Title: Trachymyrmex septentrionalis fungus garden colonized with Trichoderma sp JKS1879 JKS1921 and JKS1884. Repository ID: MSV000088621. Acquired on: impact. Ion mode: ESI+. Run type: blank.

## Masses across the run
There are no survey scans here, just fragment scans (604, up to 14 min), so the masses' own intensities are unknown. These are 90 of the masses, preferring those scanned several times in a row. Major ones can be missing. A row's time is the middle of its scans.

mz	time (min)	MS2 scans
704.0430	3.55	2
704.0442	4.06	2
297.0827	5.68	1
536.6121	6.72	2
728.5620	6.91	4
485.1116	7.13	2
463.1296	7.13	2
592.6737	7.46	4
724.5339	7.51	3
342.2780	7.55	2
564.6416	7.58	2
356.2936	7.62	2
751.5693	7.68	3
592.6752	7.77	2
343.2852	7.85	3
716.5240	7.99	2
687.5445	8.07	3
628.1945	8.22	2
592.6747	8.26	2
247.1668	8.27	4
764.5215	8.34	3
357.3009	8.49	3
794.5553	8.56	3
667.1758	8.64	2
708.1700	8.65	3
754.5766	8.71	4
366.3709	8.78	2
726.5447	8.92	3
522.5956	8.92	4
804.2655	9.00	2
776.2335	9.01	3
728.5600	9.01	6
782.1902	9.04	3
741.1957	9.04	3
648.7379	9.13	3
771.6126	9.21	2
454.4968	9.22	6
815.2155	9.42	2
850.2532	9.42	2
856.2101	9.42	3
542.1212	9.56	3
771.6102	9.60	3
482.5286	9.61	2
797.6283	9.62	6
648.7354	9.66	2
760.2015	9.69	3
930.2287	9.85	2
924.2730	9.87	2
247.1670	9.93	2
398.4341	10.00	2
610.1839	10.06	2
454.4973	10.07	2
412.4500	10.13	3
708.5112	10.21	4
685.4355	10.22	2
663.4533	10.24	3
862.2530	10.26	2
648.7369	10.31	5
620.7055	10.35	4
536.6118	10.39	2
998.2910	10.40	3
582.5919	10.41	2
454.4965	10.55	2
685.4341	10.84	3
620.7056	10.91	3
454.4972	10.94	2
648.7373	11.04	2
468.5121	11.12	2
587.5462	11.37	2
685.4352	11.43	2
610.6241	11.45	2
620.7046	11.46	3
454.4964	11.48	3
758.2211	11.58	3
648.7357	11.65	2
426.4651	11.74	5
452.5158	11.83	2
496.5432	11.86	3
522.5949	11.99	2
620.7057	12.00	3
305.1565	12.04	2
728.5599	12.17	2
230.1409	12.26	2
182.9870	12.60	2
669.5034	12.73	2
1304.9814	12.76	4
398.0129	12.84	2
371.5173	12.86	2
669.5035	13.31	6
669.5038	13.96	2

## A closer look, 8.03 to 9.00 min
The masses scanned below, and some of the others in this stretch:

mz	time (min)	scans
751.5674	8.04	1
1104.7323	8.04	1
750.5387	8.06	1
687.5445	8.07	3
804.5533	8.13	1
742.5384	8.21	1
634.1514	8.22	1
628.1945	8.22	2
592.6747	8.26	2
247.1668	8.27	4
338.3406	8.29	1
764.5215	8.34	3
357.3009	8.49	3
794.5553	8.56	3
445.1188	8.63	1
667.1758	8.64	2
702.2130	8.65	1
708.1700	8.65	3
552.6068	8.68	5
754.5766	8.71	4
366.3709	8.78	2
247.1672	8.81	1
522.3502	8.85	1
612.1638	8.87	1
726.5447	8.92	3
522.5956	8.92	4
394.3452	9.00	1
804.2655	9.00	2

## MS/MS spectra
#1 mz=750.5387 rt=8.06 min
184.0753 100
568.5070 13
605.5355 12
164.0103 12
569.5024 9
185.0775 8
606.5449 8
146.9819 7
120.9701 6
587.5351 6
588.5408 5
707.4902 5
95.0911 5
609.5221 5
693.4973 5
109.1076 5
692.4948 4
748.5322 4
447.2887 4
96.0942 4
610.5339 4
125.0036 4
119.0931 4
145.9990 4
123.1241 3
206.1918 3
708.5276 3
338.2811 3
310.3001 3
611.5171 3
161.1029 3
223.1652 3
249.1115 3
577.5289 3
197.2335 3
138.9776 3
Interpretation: Likely formula C43H76NO7P ([M+H]+, ion C43H77NO7P+). Estimated probability 0.74. Class: Glycerophospholipids.
Assigned peaks: 120.9701 = C2H2O4P+ | 164.0103 = C4H7NO4P+ | 588.5408 = C38H70NO3+

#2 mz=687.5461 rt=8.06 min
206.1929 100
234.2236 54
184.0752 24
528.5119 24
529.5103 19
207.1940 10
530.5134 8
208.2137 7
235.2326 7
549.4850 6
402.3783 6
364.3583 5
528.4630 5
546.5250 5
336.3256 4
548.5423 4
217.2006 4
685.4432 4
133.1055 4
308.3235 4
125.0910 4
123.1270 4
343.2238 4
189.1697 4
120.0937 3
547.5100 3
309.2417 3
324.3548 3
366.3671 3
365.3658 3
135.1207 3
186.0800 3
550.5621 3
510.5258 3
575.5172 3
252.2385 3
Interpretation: Probably PE-Cer 36:2;O2, C38H75N2O6P, as [M+H]+. Estimated probability 0.78.
Assigned peaks: 184.0752 = C5H15NO4P+ | 206.1929 = C14H24N+ | 234.2236 = C16H28N+ | 336.3256 = C22H42NO+ | 364.3583 = C24H46NO+ | 402.3783 = C27H48NO+ | 546.5250 = C36H68NO2+ | 548.5423 = C36H70NO2+

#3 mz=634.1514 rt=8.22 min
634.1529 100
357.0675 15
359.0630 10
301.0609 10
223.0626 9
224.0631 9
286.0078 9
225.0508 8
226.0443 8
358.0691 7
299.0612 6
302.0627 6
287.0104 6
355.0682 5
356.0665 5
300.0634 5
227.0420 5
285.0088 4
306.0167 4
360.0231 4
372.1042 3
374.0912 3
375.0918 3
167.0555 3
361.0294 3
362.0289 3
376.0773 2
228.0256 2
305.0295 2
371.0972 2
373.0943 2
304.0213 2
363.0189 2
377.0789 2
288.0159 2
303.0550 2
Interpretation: Ranked ion formulas (unconfirmed): C25H33NO16P+ 0.11. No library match.

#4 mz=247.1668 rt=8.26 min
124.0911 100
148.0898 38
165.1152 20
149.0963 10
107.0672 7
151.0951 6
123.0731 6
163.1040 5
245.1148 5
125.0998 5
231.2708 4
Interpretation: Best ion formula, uncertain: C12H19N6+. A better scan would help confirm this. Some main peaks are unassigned, so the spectrum may be mixed.

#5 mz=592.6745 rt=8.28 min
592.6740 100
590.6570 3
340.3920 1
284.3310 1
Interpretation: Composition C41H86N+; not identified further. A better scan would help confirm this.

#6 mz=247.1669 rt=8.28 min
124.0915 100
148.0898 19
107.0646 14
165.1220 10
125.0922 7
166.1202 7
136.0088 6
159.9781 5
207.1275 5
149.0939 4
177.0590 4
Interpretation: Best ion formula, uncertain: C12H19N6+. A better scan would help confirm this. Some main peaks are unassigned, so the spectrum may be mixed.

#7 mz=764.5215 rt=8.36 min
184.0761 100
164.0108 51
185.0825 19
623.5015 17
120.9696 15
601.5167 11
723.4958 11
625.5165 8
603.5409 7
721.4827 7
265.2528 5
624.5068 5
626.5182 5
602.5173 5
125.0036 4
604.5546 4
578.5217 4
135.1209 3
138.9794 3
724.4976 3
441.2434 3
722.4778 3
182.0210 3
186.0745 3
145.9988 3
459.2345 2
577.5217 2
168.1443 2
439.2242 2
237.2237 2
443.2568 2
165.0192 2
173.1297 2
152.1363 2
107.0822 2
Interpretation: Best ion formula, uncertain: C41H76NNaO8P+. Estimated probability 0.58. Class: Glycerophospholipids.
Assigned peaks: 120.9696 = C2H2O4P+ | 184.0761 = C12H10NO+ | 185.0825 = C9H13O4+ | 603.5409 = C39H71O4+ | 623.5015 = C39H68NaO4+ | 721.4827 = C39H71NaO8P+ (loss of C2H5N)

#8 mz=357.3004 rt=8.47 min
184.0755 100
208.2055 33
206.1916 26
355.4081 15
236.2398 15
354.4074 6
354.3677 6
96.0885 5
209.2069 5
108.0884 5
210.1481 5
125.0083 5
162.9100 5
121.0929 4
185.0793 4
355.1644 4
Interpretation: Ranked ion formulas (unconfirmed): C22H37N4+ 0.22. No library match.

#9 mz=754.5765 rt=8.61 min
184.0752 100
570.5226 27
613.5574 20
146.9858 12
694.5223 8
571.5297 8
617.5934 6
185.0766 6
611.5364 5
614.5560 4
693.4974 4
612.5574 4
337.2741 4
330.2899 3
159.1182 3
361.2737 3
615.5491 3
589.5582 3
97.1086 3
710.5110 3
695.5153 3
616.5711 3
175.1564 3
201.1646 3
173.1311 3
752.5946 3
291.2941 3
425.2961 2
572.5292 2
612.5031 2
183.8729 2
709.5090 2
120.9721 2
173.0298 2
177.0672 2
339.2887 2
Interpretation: Best ion formula, uncertain: C43H81NO7P+. Estimated probability 0.70. Class: Glycerophospholipids.
Assigned peaks: 146.9858 = C4H4O4P+ | 184.0752 = C5H15NO4P+ | 613.5574 = C41H73O3+ | 614.5560 = C40H72NO3+ | 617.5934 = C41H77O3+ | 694.5223 = C40H73NO6P+ (loss of C3H8O)

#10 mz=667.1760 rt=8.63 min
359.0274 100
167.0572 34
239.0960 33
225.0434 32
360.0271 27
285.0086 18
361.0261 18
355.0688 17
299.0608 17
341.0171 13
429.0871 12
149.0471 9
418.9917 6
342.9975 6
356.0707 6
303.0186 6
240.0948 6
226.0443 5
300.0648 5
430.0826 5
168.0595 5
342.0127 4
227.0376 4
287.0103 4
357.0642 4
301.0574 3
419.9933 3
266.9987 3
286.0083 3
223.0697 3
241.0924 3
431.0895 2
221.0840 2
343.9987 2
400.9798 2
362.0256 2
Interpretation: Likely siloxane background ion. Estimated probability 0.95.

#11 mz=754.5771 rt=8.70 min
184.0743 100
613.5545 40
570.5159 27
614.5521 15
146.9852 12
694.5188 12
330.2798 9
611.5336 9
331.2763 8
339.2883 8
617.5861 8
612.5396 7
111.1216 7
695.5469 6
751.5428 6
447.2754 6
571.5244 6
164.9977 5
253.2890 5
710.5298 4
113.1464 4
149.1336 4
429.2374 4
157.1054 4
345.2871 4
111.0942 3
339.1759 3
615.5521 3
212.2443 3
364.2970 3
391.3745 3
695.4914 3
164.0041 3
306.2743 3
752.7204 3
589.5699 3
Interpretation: Best ion formula, uncertain: C43H81NO7P+. Estimated probability 0.70. Class: Glycerophospholipids.
Assigned peaks: 146.9852 = C4H4O4P+ | 184.0743 = C5H15NO4P+ | 253.2890 = C18H37+ | 330.2798 = C22H36NO+ | 612.5396 = C40H70NO3+ | 614.5521 = C40H72NO3+ | 694.5188 = C40H73NO6P+ (loss of C3H8O)

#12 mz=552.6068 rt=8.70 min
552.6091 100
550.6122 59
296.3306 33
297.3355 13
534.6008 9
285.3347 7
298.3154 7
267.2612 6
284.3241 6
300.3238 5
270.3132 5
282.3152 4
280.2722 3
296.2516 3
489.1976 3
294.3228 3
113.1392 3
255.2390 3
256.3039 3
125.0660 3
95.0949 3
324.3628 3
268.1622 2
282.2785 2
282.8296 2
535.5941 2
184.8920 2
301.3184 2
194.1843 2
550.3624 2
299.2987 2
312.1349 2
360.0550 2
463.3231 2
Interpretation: Best ion formula, uncertain: C37H78NO+.

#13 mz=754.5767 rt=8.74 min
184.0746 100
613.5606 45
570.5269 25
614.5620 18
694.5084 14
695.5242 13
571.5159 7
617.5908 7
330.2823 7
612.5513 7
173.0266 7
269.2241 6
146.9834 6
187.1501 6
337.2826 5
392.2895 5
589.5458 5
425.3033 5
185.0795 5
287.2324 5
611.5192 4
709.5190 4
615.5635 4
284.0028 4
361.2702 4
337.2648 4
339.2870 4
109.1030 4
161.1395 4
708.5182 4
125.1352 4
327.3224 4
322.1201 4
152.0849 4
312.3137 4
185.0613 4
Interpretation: Best ion formula, uncertain: C43H81NO7P+. Estimated probability 0.70. Class: Glycerophospholipids.
Assigned peaks: 109.1030 = C8H13+ | 184.0746 = C5H15NO4P+ | 187.1501 = C14H19+ | 330.2823 = C22H36NO+ | 425.3033 = C21H46O6P+ | 570.5269 = C38H68NO2+ | 611.5192 = C37H72O4P+ | 612.5513 = C37H75NO3P+ | 613.5606 = C41H73O3+ | 617.5908 = C41H77O3+ | 695.5242 = C40H74NO6P+• | 709.5190 = C41H74O7P+ (loss of C2H7N)

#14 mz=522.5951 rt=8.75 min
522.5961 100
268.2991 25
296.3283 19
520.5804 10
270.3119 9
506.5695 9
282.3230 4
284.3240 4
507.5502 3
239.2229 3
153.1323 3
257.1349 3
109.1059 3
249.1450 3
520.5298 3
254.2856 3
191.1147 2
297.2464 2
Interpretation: Best ion formula, uncertain: C36H76N+.

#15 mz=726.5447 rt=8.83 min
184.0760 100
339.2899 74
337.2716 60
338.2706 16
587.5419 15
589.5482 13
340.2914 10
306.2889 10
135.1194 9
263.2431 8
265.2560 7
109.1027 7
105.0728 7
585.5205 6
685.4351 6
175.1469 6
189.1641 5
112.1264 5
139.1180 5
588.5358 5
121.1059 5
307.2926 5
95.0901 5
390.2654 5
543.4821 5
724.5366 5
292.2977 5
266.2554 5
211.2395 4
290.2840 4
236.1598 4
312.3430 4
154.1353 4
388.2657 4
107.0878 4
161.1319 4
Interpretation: Best ion formula, uncertain: C41H77NO7P+. Estimated probability 0.58. Class: Glycerophospholipids.
Assigned peaks: 109.1027 = C8H13+ | 184.0760 = C12H10NO+ | 189.1641 = C14H21+ | 265.2560 = C18H33O+ | 290.2840 = C20H36N+ | 338.2706 = C20H36NO3+ | 339.2899 = C21H39O3+ | 390.2654 = C23H36NO4+ | 543.4821 = C36H63O3+ | 587.5419 = C39H71O3+

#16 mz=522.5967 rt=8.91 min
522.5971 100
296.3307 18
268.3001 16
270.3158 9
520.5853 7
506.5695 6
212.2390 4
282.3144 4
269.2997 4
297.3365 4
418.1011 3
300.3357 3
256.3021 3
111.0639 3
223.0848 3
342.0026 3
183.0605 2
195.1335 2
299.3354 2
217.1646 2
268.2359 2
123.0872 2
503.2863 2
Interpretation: Composition C36H76N+; not identified further. Estimated probability 0.92.
Assigned peaks: 212.2390 = C14H30N+ | 256.3021 = C17H38N+ | 268.3001 = C18H38N+ | 270.3158 = C18H40N+ | 296.3307 = C20H42N+ | 506.5695 = C35H72N+ (loss of CH4) | 522.5971 = precursor

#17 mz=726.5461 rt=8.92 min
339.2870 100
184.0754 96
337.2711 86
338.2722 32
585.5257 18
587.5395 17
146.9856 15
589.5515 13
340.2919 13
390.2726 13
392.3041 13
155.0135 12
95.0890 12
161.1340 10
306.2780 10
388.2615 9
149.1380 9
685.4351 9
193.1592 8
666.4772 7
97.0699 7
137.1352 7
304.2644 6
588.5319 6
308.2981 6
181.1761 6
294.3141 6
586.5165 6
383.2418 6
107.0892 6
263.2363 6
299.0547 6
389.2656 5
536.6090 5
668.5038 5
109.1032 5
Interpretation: Composition C41H77NO7P+; not identified further.

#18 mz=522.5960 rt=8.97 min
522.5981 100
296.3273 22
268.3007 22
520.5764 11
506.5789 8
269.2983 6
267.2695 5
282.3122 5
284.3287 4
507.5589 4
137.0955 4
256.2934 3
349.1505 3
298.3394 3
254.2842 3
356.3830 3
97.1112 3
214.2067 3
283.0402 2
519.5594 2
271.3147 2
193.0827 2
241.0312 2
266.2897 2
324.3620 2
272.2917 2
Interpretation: Best ion formula, uncertain: C36H76N+.

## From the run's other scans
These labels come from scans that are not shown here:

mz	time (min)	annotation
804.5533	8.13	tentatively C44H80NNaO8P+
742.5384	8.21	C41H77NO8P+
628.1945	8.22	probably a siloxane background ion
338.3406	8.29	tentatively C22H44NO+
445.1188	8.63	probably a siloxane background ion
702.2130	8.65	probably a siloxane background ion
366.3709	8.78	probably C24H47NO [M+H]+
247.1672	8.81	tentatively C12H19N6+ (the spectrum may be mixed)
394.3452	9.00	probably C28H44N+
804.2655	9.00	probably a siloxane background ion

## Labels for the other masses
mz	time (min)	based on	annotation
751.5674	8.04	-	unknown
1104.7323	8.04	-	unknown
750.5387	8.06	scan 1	probably C43H76NO7P [M+H]+
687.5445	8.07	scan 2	likely PE-Cer 36:2;O2, C38H75N2O6P [M+H]+
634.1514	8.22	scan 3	unknown
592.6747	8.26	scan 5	probably C41H86N+
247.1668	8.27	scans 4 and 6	tentatively C12H19N6+ (the spectrum may be mixed)
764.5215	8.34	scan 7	tentatively C41H76NNaO8P+
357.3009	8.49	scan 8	unknown
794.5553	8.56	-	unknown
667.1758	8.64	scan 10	probably a siloxane background ion
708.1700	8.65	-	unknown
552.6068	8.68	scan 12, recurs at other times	tentatively C37H78NO+ (perhaps background, or a peak's tail)
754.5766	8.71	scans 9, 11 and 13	tentatively C43H81NO7P+
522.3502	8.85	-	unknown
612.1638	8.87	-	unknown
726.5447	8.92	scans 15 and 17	tentatively C41H77NO7P+
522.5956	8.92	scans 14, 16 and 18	tentatively C36H76N+